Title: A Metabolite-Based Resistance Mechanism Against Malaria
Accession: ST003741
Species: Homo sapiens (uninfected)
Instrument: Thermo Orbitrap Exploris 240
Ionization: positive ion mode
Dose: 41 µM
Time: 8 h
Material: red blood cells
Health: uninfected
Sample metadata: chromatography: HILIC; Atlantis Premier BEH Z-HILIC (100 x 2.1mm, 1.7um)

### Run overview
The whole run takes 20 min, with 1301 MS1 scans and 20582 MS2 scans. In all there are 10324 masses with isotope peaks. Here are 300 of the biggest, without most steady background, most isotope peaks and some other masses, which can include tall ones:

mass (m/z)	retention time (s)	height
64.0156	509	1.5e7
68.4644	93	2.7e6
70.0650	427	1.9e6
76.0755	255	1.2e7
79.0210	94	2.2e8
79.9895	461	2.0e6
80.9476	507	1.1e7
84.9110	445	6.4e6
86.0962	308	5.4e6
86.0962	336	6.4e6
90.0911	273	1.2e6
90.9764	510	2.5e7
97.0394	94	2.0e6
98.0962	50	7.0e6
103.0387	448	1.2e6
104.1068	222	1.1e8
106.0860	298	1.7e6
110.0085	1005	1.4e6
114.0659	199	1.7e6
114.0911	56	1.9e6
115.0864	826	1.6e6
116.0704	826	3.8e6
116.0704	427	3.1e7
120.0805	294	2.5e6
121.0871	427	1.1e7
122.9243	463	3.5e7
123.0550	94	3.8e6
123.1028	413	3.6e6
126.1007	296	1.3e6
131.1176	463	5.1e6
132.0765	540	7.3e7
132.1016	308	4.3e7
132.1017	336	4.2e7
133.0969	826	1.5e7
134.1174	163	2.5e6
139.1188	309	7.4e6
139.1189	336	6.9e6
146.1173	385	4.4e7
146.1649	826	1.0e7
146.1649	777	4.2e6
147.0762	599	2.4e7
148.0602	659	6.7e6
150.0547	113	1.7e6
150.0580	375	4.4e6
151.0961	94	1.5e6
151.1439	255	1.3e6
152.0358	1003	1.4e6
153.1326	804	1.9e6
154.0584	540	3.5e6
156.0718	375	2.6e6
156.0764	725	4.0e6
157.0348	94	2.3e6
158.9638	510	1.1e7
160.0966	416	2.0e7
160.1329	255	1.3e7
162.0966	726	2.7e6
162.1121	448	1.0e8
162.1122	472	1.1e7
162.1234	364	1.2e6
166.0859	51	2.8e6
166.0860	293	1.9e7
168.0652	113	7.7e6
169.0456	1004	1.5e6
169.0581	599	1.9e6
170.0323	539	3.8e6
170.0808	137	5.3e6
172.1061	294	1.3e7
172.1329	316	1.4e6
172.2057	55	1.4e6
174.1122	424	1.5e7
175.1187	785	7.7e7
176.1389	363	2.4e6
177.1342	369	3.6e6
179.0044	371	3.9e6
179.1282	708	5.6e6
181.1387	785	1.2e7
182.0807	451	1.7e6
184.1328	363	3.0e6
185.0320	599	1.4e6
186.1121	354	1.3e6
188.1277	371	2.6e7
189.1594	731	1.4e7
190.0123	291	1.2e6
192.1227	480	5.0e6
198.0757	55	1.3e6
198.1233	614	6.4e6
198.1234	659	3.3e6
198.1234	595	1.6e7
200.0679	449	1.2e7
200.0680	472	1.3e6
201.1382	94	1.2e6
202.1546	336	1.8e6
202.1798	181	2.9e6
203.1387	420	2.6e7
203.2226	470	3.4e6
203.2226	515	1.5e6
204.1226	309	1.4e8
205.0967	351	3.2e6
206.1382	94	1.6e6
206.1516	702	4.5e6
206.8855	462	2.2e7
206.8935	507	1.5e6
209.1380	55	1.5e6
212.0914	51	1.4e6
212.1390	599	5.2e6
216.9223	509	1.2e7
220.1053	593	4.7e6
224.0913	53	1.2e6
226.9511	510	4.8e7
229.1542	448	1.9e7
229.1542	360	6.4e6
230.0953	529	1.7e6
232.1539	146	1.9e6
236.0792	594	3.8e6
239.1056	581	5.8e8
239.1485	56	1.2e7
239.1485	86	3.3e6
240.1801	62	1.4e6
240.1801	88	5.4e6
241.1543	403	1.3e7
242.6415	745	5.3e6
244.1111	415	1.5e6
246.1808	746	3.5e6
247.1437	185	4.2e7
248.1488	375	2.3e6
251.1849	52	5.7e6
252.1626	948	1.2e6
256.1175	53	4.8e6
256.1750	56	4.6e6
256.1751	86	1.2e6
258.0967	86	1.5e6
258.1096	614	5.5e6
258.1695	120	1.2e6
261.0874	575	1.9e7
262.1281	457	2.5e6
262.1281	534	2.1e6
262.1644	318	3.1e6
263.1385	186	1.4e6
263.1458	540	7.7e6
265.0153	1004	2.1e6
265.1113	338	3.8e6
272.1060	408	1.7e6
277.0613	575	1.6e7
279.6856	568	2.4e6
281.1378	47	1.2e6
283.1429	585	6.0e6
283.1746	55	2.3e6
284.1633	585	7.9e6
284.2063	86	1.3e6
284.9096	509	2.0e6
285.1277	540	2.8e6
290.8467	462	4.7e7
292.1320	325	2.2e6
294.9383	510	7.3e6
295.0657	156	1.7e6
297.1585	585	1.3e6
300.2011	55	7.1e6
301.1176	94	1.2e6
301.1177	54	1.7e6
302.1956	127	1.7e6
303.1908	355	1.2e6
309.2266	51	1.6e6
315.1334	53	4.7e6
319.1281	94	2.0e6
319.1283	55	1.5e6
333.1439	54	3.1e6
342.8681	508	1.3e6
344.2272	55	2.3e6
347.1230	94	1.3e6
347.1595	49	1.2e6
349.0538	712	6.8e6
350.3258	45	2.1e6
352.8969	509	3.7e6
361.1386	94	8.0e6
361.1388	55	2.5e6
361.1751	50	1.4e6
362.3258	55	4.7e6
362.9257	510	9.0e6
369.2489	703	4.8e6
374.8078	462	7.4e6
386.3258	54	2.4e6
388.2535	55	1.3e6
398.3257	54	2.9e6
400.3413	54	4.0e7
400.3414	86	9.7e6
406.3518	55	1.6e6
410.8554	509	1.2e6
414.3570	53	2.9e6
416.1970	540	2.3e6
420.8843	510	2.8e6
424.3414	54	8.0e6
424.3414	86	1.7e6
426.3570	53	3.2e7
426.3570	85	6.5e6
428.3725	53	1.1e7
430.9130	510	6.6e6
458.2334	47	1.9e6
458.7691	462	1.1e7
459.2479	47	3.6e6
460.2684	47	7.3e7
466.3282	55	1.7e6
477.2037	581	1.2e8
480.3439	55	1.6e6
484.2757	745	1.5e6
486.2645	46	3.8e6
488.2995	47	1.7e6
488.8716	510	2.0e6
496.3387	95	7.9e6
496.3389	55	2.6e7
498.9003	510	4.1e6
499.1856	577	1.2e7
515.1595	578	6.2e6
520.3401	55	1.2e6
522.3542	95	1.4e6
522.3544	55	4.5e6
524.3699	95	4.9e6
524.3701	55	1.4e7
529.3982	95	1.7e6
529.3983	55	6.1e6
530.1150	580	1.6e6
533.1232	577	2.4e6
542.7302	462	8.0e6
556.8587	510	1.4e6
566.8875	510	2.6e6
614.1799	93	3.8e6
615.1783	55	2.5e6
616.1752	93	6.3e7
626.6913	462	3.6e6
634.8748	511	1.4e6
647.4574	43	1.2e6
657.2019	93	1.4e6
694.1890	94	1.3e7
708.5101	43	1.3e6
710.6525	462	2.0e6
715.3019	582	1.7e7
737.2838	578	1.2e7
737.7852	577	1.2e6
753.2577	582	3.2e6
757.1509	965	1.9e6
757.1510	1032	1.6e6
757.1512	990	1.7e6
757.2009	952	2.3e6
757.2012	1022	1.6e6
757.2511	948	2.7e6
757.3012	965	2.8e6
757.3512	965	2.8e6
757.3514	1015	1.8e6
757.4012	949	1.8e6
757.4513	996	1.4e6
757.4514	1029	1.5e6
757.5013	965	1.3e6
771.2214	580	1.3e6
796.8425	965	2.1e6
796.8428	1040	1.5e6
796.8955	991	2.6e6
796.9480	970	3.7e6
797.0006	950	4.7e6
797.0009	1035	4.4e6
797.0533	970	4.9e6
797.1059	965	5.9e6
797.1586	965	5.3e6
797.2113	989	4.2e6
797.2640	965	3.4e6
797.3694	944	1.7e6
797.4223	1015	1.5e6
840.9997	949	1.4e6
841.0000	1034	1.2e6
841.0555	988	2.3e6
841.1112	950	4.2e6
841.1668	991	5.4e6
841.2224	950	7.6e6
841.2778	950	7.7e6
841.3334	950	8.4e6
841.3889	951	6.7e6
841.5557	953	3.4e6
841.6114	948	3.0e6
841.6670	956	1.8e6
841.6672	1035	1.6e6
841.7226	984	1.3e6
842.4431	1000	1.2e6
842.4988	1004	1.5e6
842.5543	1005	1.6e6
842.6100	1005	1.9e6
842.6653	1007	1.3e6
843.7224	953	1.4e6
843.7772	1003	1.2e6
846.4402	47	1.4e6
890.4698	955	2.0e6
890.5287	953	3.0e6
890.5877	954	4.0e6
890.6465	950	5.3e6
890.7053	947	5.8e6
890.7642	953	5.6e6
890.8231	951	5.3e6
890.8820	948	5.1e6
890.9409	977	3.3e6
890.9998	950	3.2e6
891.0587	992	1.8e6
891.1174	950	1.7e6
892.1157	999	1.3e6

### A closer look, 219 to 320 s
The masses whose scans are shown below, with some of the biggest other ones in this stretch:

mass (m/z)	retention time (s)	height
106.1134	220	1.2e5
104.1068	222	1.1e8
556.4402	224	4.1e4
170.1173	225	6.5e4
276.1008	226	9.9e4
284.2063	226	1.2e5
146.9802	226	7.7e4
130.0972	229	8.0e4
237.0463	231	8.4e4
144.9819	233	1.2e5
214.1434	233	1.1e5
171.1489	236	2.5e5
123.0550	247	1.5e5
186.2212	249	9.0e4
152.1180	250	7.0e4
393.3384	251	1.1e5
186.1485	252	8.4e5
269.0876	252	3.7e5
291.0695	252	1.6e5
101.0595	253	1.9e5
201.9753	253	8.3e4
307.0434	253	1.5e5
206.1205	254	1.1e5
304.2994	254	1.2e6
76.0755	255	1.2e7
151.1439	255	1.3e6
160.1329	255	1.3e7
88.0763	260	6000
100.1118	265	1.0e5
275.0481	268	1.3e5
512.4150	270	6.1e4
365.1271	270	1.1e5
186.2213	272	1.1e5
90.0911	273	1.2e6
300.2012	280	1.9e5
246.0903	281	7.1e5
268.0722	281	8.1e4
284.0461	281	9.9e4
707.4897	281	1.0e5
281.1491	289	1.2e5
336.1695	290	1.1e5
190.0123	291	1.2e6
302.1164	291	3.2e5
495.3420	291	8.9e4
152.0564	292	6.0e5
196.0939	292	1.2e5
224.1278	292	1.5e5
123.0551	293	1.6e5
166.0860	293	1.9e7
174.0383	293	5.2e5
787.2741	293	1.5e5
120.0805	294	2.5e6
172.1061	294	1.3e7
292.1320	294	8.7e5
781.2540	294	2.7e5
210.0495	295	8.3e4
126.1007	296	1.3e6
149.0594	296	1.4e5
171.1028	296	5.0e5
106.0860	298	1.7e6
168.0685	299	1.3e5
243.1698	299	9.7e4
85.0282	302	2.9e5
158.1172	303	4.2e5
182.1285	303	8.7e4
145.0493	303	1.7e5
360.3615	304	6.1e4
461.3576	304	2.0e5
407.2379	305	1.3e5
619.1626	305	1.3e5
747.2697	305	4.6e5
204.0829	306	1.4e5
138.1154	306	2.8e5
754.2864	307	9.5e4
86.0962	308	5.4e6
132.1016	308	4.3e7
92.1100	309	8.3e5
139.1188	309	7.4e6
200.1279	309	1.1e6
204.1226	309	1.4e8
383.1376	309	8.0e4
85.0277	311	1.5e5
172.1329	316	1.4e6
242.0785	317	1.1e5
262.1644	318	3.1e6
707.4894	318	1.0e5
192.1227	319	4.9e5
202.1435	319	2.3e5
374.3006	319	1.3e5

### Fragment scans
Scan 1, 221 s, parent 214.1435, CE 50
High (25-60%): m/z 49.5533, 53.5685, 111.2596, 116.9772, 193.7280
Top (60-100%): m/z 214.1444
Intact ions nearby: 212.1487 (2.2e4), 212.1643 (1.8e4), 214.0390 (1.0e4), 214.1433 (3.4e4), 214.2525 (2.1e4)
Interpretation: Ion formula C11H20NO3+; adduct and structure open. A better scan would help confirm this. Some main peaks are unassigned, so the spectrum may be mixed.

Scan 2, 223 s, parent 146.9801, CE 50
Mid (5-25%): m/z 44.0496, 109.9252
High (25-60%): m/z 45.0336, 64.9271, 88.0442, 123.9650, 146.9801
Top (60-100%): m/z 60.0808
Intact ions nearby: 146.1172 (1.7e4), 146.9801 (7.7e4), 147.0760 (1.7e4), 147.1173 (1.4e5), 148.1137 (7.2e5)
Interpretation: Reads as inorganic or metal-containing ion. A better scan would help confirm this. Estimated probability 0.78. The spectrum may be mixed.

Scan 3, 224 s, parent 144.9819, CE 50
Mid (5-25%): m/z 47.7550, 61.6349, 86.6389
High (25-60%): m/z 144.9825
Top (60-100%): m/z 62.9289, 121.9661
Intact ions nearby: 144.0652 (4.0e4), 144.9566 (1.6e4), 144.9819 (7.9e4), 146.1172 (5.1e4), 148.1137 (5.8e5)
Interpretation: Reads as inorganic or metal-containing ion. Estimated probability 0.80.

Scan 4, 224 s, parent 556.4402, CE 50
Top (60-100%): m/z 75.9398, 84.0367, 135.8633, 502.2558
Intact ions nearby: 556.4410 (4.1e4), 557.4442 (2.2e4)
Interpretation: Ion formula probably C28H62NO9+. A better scan would help confirm this. Some main peaks are unassigned, so the spectrum may be mixed.

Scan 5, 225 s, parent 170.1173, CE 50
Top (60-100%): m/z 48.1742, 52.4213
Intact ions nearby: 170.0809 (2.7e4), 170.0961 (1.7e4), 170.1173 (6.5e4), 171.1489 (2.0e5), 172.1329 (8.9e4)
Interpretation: Ion formula probably C9H16NO2+. A better scan would help confirm this. Some main peaks are unassigned, so the spectrum may be mixed.

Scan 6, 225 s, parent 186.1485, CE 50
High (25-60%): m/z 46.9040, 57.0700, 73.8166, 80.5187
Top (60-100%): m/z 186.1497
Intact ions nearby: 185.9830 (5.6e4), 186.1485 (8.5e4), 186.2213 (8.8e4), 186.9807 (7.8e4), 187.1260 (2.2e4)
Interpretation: Ion formula C10H20NO2+; adduct and structure open. A better scan would help confirm this. The spectrum may be mixed.

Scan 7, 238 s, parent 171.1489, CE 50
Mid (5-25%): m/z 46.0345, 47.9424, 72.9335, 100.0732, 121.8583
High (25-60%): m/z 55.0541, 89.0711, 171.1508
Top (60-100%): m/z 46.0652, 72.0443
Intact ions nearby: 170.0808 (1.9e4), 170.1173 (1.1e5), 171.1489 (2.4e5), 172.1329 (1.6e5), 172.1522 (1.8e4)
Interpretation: C9H19N2O+; most likely C9H18N2O as [M+H]+. No structure assigned. Estimated probability 0.96. Class: Organic carbonic acids and derivatives.
Peak assignments:
  m/z 46.0652 C2H8N+
  m/z 55.0541 C4H7+
  m/z 72.0443 C3H6NO+
  m/z 89.0711 C3H9N2O+
  m/z 171.1508 C9H19N2O+ (precursor)
Ranked candidates for C9H18N2O [M+H]+:
  3-Cyclohexyl-1,1-dimethylurea, CN(C)C(=O)NC1CCCCC1 0.19
  not listed 0.81

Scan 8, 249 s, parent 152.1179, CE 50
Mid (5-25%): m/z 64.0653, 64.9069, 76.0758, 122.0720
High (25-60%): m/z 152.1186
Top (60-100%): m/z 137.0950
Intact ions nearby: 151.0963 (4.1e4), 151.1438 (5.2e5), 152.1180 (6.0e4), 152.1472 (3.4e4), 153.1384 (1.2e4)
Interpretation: C8H14N3+; most likely C8H13N3 as [M+H]+. No structure assigned. Estimated probability 0.91.
Peak assignments:
  m/z 122.0720 C6H8N3+
  m/z 137.0950 C7H11N3+•
  m/z 152.1186 C8H14N3+ (precursor)
Ranked candidates for C8H13N3 [M+H]+:
  5,6-diethylpyrazin-2-amine, CCc1ncc(N)nc1CC 0.15
  4-tert-butylpyrimidin-2-amine, CC(C)(C)c1ccnc(N)n1 0.04
  not listed 0.81

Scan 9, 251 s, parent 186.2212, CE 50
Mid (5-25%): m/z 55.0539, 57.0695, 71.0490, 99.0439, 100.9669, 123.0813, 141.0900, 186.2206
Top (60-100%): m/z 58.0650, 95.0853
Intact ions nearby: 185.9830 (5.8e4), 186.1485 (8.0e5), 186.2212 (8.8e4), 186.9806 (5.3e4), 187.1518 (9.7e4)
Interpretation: Ion formula C12H28N+; adduct and structure open. Estimated probability 0.99.
Peak assignments:
  m/z 55.0539 C4H7+
  m/z 57.0695 C4H9+
  m/z 58.0650 C3H8N+
  m/z 186.2206 C12H28N+ (precursor)

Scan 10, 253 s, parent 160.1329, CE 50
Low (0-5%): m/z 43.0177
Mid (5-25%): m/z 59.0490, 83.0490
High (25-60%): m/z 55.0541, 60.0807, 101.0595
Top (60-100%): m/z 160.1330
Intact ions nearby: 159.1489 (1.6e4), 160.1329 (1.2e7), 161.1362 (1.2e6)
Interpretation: Ion formula C8H18NO2+; adduct and structure open. Estimated probability 1.00.
Peak assignments:
  m/z 43.0177 C2H3O+
  m/z 55.0541 C4H7+
  m/z 59.0490 C3H7O+
  m/z 60.0807 C3H10N+
  m/z 83.0490 C5H7O+
  m/z 101.0595 C5H9O2+
  m/z 160.1330 C8H18NO2+ (precursor)

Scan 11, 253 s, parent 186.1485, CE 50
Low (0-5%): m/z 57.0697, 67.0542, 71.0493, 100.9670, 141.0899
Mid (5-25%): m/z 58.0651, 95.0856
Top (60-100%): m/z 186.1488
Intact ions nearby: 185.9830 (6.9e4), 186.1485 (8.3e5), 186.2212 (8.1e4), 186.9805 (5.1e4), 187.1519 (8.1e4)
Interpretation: Ion formula C10H20NO2+; adduct and structure open. Estimated probability 1.00.
Peak assignments:
  m/z 57.0697 C4H9+
  m/z 58.0651 C3H8N+
  m/z 67.0542 C5H7+
  m/z 71.0493 C4H7O+
  m/z 95.0856 C7H11+
  m/z 141.0899 C8H13O2+
  m/z 186.1488 C10H20NO2+ (precursor)

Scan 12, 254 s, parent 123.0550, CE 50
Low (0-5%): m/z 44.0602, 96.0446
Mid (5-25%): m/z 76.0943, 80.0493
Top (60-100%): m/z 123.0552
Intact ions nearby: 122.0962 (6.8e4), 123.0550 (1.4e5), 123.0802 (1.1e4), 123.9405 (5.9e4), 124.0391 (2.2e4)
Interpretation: C6H7N2O+; most likely C6H6N2O as [M+H]+. No structure assigned. Estimated probability 0.98.
Peak assignments:
  m/z 80.0493 C5H6N+
  m/z 96.0446 C5H6NO+
  m/z 123.0552 C6H7N2O+ (precursor)

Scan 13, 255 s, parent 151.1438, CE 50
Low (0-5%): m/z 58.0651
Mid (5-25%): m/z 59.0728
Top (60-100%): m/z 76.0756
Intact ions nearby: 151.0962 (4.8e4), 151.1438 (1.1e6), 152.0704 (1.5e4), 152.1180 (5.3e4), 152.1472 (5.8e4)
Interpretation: Ion formula C6H19N2O2+; adduct and structure open. Estimated probability 1.00.
Peak assignments:
  m/z 58.0651 C3H8N+
  m/z 76.0756 C3H10NO+

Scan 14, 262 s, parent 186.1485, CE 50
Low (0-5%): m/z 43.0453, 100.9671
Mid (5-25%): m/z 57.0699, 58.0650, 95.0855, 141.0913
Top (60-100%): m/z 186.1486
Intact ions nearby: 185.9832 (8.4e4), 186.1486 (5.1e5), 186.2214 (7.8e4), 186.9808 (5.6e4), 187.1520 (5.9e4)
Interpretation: Ion formula C10H20NO2+; adduct and structure open. Estimated probability 1.00.
Peak assignments:
  m/z 57.0699 C4H9+
  m/z 58.0650 C3H8N+
  m/z 95.0855 C7H11+
  m/z 141.0913 C8H13O2+
  m/z 186.1486 C10H20NO2+ (precursor)

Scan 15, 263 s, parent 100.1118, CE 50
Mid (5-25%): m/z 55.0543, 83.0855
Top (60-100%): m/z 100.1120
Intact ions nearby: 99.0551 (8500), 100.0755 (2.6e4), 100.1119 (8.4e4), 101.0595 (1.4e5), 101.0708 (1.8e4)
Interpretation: Ion formula C6H14N+; adduct and structure open. Estimated probability 1.00.
Peak assignments:
  m/z 55.0543 C4H7+
  m/z 83.0855 C6H11+
  m/z 100.1120 C6H14N+ (precursor)

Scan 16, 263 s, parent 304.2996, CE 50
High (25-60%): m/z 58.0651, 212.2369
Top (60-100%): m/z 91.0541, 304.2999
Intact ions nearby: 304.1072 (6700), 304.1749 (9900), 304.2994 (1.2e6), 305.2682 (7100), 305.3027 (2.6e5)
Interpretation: [M]+ of C21H38N: Benzododecinium, CCCCCCCCCCCC[N+](C)(C)Cc1ccccc1, or an isomer much like it. Estimated probability 0.97. Class: Benzene and substituted derivatives.
Peak assignments:
  m/z 58.0651 C3H8N+
  m/z 91.0541 C7H7+
  m/z 212.2369 C14H30N+
  m/z 304.2999 C21H38N+ (precursor)

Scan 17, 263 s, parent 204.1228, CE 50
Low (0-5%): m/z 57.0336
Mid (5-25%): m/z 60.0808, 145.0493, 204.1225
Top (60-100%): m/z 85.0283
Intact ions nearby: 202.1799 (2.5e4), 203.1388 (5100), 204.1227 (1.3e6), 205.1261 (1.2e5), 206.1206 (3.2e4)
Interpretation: Neutral formula C9H17NO4 ([M+H]+); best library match Acetylcarnitine, SMILES CC(=O)OC(CC(=O)[O-])C[N+](C)(C)C. Stereochemistry is not determined.
Peak assignments:
  m/z 57.0336 C3H5O+
  m/z 60.0808 C3H10N+ protonated trimethylamine
  m/z 85.0283 C4H5O2+ acylcarnitine marker
  m/z 145.0493 C6H9O4+
  m/z 204.1225 C9H18NO4+ (precursor)

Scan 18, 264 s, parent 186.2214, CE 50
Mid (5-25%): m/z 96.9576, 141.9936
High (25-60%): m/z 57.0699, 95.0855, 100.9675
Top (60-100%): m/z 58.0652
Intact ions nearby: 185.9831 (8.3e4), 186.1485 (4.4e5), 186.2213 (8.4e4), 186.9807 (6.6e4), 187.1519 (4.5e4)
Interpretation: Ion formula C12H28N+; adduct and structure open. Estimated probability 0.99.
Peak assignments:
  m/z 57.0699 C4H9+
  m/z 58.0652 C3H8N+

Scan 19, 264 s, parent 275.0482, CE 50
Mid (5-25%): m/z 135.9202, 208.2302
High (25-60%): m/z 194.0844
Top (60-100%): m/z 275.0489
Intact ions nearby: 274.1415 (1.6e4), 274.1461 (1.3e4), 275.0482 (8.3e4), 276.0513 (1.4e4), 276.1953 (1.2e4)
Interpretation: Ensulizole, O=S(=O)(O)c1ccc2nc(-c3ccccc3)[nH]c2c1; C13H10N2O3S, [M+H]+. No standard was run. Estimated probability 0.93.
Peak assignments:
  m/z 194.0844 C13H10N2+•
  m/z 275.0489 C13H11N2O3S+ (precursor)
Ranked candidates for C13H10N2O3S [M+H]+:
  Ensulizole, O=S(=O)(O)c1ccc2nc(-c3ccccc3)[nH]c2c1 0.93
  not listed 0.07

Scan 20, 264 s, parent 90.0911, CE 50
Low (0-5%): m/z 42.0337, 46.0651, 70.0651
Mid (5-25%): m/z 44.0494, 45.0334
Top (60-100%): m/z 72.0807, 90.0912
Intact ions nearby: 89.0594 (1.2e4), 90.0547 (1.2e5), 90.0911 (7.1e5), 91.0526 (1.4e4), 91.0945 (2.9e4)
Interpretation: C4H12NO+; most likely C4H11NO as [M+H]+. No structure assigned. Estimated probability 0.95.
Peak assignments:
  m/z 42.0337 C2H4N+
  m/z 44.0494 C2H6N+
  m/z 45.0334 C2H5O+
  m/z 46.0651 C2H8N+
  m/z 72.0807 C4H10N+
  m/z 90.0912 C4H12NO+ (precursor)
Ranked candidates for C4H11NO [M+H]+:
  Dimethylethanolamine, CN(C)CCO 0.40
  4-Amino-1-butanol, NCCCCO 0.09
  3-aminobutan-2-ol, CC(N)C(C)O 0.04
  not listed 0.47

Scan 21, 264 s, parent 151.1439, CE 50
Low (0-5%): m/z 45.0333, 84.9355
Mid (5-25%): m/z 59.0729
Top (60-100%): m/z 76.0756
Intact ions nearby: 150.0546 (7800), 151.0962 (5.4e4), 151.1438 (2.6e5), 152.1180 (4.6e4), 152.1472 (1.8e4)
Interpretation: Ion formula C6H19N2O2+; adduct and structure open. Estimated probability 1.00. Class: Organonitrogen compounds.
Peak assignments:
  m/z 76.0756 C3H10NO+

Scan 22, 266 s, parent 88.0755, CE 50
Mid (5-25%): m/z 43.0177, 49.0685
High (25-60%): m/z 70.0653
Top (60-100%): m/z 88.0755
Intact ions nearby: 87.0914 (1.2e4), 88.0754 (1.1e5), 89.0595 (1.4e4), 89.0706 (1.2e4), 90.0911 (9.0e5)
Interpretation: Ion formula C4H10NO+; adduct and structure open. Possibly formed in the source. Estimated probability 1.00.
Peak assignments:
  m/z 43.0177 C2H3O+
  m/z 70.0653 C4H8N+
  m/z 88.0755 C4H10NO+ (precursor)

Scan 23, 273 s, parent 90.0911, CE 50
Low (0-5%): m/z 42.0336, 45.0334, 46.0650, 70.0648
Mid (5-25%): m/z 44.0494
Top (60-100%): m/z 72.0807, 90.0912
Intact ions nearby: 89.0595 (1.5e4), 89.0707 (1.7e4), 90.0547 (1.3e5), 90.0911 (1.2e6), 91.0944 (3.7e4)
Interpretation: C4H12NO+; most likely C4H11NO as [M+H]+. No structure assigned. Estimated probability 0.96. Class: Organonitrogen compounds.
Peak assignments:
  m/z 44.0494 C2H6N+
  m/z 45.0334 C2H5O+
  m/z 46.0650 C2H8N+
  m/z 72.0807 C4H10N+
  m/z 90.0912 C4H12NO+ (precursor)
Ranked candidates for C4H11NO [M+H]+:
  Dimethylethanolamine, CN(C)CCO 0.40
  4-Amino-1-butanol, NCCCCO 0.09
  3-aminobutan-2-ol, CC(N)C(C)O 0.04
  not listed 0.47

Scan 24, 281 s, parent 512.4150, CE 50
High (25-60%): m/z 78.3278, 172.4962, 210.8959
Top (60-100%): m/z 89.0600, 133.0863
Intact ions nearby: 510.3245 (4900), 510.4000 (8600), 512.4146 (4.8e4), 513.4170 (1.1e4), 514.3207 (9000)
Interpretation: Tentatively Dodecylheptaglycol, CCCCCCCCCCCCOCCOCCOCCOCCOCCOCCOCCO or a related isomer (C26H54O8, [M+NH4]+). Estimated probability 0.51.
Peak assignments:
  m/z 89.0600 C4H9O2+
  m/z 133.0863 C6H13O3+
Ranked candidates for C26H54O8 [M+NH4]+:
  Dodecylheptaglycol, CCCCCCCCCCCCOCCOCCOCCOCCOCCOCCOCCO 0.37
  not listed 0.63

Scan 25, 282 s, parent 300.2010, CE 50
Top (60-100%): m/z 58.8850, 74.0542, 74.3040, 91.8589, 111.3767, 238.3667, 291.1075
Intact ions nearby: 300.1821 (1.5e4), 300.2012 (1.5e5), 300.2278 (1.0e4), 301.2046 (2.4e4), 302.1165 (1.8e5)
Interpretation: Ion formula probably C12H30NO7+. A better scan would help confirm this. Some main peaks are unassigned, so the spectrum may be mixed.

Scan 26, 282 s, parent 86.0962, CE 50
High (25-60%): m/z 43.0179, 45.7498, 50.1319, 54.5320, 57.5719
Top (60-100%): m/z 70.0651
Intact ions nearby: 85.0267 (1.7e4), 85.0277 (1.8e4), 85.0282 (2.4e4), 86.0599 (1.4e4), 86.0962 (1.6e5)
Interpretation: Ion formula C5H12N+; adduct and structure open. Possibly formed in the source. Some main peaks are unassigned, so the spectrum may be mixed.

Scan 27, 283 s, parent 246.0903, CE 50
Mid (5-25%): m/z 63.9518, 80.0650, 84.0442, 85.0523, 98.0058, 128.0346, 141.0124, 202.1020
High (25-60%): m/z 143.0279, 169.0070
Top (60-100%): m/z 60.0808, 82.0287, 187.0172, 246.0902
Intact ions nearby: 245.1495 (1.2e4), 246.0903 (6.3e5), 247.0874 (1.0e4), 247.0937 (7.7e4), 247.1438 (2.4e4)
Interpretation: Ion formula C9H16N3O3S+; adduct and structure open. Estimated probability 0.99. Class: Carboxylic acids and derivatives.
Peak assignments:
  m/z 60.0808 C3H10N+
  m/z 82.0287 C4H4NO+
  m/z 84.0442 C4H6NO+
  m/z 98.0058 C4H4NS+
  m/z 128.0346 C5H6NO3+
  m/z 141.0124 C5H5N2OS+
  m/z 143.0279 C5H7N2OS+
  m/z 169.0070 C6H5N2O2S+
  m/z 187.0172 C6H7N2O3S+
  m/z 246.0902 C9H16N3O3S+ (precursor)
Ranked candidates for C9H15N3O3S [M+H]+:
  C[N+](C)(C)C(CC1NC(=S)NC1=O)C(=O)[O-] (in silico) 0.08
  C[N+](C)(C)C(C(=O)[O-])C(O)c1c[nH]c(=S)[nH]1 0.06
  not listed 0.86

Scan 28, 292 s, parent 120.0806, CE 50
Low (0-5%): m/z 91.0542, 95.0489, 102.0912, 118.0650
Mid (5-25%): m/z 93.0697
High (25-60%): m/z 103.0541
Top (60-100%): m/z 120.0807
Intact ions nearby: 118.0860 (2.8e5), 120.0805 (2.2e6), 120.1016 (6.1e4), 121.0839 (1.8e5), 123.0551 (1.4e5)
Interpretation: Ion formula C8H10N+; adduct and structure open. Possibly formed in the source. Estimated probability 1.00.
Peak assignments:
  m/z 91.0542 C7H7+
  m/z 93.0697 C7H9+
  m/z 103.0541 C8H7+
  m/z 120.0807 C8H10N+ (precursor)

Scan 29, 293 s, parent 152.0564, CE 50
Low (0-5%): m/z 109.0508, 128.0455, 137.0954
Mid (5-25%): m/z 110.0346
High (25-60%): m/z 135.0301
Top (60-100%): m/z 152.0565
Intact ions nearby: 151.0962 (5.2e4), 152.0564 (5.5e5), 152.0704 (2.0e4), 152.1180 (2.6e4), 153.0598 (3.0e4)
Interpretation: Ion formula C5H6N5O+; adduct and structure open. Estimated probability 1.00. Class: Imidazopyrimidines.
Peak assignments:
  m/z 109.0508 C4H5N4+
  m/z 110.0346 C4H4N3O+
  m/z 135.0301 C5H3N4O+
  m/z 152.0565 C5H6N5O+ (precursor)

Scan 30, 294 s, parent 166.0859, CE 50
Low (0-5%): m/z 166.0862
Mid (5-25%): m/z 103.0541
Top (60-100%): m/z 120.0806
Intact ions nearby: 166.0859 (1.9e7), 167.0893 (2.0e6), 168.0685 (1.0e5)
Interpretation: Neutral formula C9H11NO2 ([M+H]+); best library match Phenylalanine, SMILES NC(Cc1ccccc1)C(=O)O. Belongs to Organic acids and derivatives > Carboxylic acids and derivatives.
Peak assignments:
  m/z 103.0541 C8H7+
  m/z 120.0806 C8H10N+
  m/z 166.0862 C9H12NO2+ (precursor)

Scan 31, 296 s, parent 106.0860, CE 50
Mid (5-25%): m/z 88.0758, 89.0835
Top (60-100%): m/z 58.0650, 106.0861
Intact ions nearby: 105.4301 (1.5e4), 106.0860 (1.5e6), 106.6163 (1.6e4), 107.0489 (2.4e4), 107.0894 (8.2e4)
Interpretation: Ion formula C4H12NO2+; adduct and structure open. Estimated probability 1.00.
Peak assignments:
  m/z 58.0650 C3H8N+
  m/z 88.0758 C4H10NO+
  m/z 106.0861 C4H12NO2+ (precursor)

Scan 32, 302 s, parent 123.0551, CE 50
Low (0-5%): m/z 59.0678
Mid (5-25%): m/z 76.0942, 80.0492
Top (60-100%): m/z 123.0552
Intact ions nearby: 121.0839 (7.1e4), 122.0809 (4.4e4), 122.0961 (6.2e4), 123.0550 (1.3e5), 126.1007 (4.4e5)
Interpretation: C6H7N2O+; most likely C6H6N2O as [M+H]+. No structure assigned. Estimated probability 0.94.
Peak assignments:
  m/z 80.0492 C5H6N+
  m/z 123.0552 C6H7N2O+ (precursor)
Ranked candidates for C6H6N2O [M+H]+:
  Nicotinamide, NC(=O)c1cccnc1 0.43
  Isonicotinamide, NC(=O)c1ccncc1 0.11
  4H-pyrrolo[1,2-e][1,2,5]oxadiazine, C1=NOc2cccn2C1 0.11
  not listed 0.35

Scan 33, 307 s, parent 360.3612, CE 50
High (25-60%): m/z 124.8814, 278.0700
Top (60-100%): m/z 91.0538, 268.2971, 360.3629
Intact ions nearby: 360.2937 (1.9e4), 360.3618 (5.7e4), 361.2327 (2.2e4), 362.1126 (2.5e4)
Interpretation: Tentatively Cetalkonium, CCCCCCCCCCCCCCCC[N+](C)(C)Cc1ccccc1 or a related isomer (C25H46N, [M]+).

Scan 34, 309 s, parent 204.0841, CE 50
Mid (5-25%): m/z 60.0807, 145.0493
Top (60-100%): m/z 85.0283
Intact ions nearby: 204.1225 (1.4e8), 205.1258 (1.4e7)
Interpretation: By mass alone: 60.0807 C3H10N+. Ranked ion formulas (unconfirmed): C6H15NNaO5+, score 0.14. The spectrum may be mixed.

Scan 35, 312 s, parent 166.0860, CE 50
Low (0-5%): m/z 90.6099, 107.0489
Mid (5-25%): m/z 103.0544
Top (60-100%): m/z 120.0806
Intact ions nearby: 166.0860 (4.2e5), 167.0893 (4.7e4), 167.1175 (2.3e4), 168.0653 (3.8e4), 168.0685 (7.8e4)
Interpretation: Phenylalanine, NC(Cc1ccccc1)C(=O)O; C9H11NO2, [M+H]+. No standard was run. Estimated probability 0.94. Class: Carboxylic acids and derivatives.
Peak assignments:
  m/z 103.0544 C8H7+
  m/z 120.0806 C8H10N+ phenylalanine immonium
Ranked candidates for C9H11NO2 [M+H]+:
  Phenylalanine, NC(Cc1ccccc1)C(=O)O 0.94
  not listed 0.06

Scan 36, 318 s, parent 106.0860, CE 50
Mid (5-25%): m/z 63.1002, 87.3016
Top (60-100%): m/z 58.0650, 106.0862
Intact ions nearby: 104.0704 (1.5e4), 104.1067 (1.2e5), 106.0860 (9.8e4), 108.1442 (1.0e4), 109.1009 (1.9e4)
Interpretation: C4H12NO2+; most likely C4H11NO2 as [M+H]+. No structure assigned. A better scan would help confirm this. Estimated probability 0.79.
Peak assignments:
  m/z 58.0650 C3H8N+
  m/z 106.0862 C4H12NO2+ (precursor)
Ranked candidates for C4H8O2 [M+NH4]+:
  4-Hydroxy-2-butanone, CC(=O)CCO 0.13
  not listed 0.87

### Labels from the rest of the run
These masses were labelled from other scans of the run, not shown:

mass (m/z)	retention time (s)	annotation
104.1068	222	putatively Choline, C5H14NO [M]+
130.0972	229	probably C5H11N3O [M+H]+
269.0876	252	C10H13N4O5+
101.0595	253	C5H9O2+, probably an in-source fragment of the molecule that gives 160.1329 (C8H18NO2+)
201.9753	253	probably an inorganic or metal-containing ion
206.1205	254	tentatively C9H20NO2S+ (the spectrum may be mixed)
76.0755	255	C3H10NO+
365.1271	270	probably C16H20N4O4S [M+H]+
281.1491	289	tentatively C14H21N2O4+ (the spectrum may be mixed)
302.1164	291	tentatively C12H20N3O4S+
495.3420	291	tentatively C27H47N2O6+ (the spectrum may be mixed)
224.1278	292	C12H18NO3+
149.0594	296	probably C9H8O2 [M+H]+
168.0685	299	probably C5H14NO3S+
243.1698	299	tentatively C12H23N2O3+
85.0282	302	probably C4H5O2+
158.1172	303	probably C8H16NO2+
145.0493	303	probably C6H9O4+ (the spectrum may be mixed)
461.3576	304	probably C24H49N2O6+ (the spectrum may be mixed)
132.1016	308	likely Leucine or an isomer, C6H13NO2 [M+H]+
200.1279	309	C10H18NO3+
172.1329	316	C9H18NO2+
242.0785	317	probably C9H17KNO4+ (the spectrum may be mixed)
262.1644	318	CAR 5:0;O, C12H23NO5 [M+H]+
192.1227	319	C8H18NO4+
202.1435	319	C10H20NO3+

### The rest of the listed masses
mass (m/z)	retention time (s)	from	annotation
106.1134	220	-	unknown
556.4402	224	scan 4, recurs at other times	tentatively C28H62NO9+ (the spectrum may be mixed) (perhaps background, or a peak's tail)
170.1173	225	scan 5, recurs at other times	tentatively C9H16NO2+ (the spectrum may be mixed) (perhaps background, or a peak's tail)
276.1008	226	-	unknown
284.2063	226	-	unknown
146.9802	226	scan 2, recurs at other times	probably an inorganic or metal-containing ion (perhaps background, or a peak's tail)
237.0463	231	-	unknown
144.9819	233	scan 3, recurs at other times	probably an inorganic or metal-containing ion (perhaps background, or a peak's tail)
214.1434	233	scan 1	probably C11H20NO3+ (the spectrum may be mixed)
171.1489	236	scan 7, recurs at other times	probably C9H18N2O [M+H]+ (perhaps background, or a peak's tail)
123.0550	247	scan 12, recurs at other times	probably C6H6N2O [M+H]+ (perhaps background, or a peak's tail)
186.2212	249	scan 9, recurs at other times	C12H28N+ (perhaps background, or a peak's tail)
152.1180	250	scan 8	probably C8H13N3 [M+H]+
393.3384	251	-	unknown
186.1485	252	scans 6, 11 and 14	probably C10H20NO2+ (the spectrum may be mixed)
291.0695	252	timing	probably [M+Na]+ of the molecule that gives 269.0876 (C10H12N4O5)
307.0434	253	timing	probably [M+K]+ of the molecule that gives 269.0876 (C10H12N4O5)
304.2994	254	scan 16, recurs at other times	Benzododecinium or an isomer, C21H38N [M]+, usually a lab contaminant (perhaps background, or a peak's tail)
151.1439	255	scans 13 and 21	C6H19N2O2+
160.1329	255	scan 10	C8H18NO2+
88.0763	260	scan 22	C4H10NO+
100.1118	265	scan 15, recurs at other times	C6H14N+ (perhaps background, or a peak's tail)
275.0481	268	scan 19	Ensulizole, C13H10N2O3S [M+H]+, usually a lab contaminant
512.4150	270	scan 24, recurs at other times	tentatively Dodecylheptaglycol or an isomer, C26H54O8 [M+NH4]+, usually a lab contaminant (perhaps background, or a peak's tail)
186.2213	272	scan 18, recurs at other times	C12H28N+ (perhaps background, or a peak's tail)
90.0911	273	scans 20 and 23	probably C4H11NO [M+H]+
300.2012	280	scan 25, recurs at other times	tentatively C12H30NO7+ (the spectrum may be mixed) (perhaps background, or a peak's tail)
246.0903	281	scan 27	C9H16N3O3S+, which with 268.0722 and 284.0461 fits [M+H]+ of C9H15N3O3S
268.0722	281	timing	probably [M+Na]+ of the molecule that gives 246.0903 (C9H15N3O3S)
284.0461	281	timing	probably [M+K]+ of the molecule that gives 246.0903 (C9H15N3O3S)
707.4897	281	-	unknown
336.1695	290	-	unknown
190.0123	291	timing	probably [M+K]+ of the molecule that gives 152.0564 (C5H5N5O)
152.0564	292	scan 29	C5H6N5O+, which with 174.0383 and 190.0123 fits [M+H]+ of C5H5N5O
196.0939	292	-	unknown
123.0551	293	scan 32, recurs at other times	probably C6H6N2O [M+H]+ (perhaps background, or a peak's tail)
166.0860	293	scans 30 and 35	putatively Phenylalanine, C9H11NO2 [M+H]+
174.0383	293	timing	probably [M+Na]+ of the molecule that gives 152.0564 (C5H5N5O)
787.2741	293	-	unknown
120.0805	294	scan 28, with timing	C8H10N+, probably an in-source fragment of the molecule that gives 166.0860 (putatively Phenylalanine)
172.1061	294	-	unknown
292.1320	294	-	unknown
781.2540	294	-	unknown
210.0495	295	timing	probably [M+2Na-H]+ of the molecule that gives 166.0860 (putatively Phenylalanine)
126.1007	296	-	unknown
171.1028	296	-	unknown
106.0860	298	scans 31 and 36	probably C4H11NO2 [M+H]+
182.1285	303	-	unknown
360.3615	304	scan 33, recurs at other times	tentatively Cetalkonium or an isomer, C25H46N [M]+, usually a lab contaminant (perhaps background, or a peak's tail)
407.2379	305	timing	probably [2M+H]+ of the molecule that gives 204.1226 (putatively Acetylcarnitine)
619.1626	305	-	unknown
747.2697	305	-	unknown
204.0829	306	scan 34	unknown
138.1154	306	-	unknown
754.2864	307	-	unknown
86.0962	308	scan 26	probably C5H12N+ (the spectrum may be mixed)
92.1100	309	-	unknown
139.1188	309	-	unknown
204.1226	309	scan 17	putatively Acetylcarnitine, C9H17NO4 [M+H]+
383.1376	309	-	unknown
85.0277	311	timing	probably an in-source fragment of the molecule that gives 204.1226 (putatively Acetylcarnitine)
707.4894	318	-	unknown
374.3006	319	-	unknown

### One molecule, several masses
- At 252 s, 3 masses probably come from one molecule, C10H12N4O5: 269.0876 [M+H]+, 291.0695 [M+Na]+ and 307.0434 [M+K]+.
- At 281 s, 3 masses probably come from one molecule, C9H15N3O3S: 246.0903 [M+H]+, 268.0722 [M+Na]+ and 284.0461 [M+K]+.
- At 292 s, 3 masses probably come from one molecule, C5H5N5O: 152.0564 [M+H]+, 174.0383 [M+Na]+ and 190.0123 [M+K]+.
- At 293 s, 3 masses probably come from one molecule, putatively Phenylalanine (C9H11NO2): 166.0860 [M+H]+, 210.0495 [M+2Na-H]+ and 120.0805 fragment.
- At 309 s, 3 masses probably come from one molecule, putatively Acetylcarnitine (C9H17NO4): 204.1226 [M+H]+, 407.2379 [2M+H]+ and 85.0277 fragment.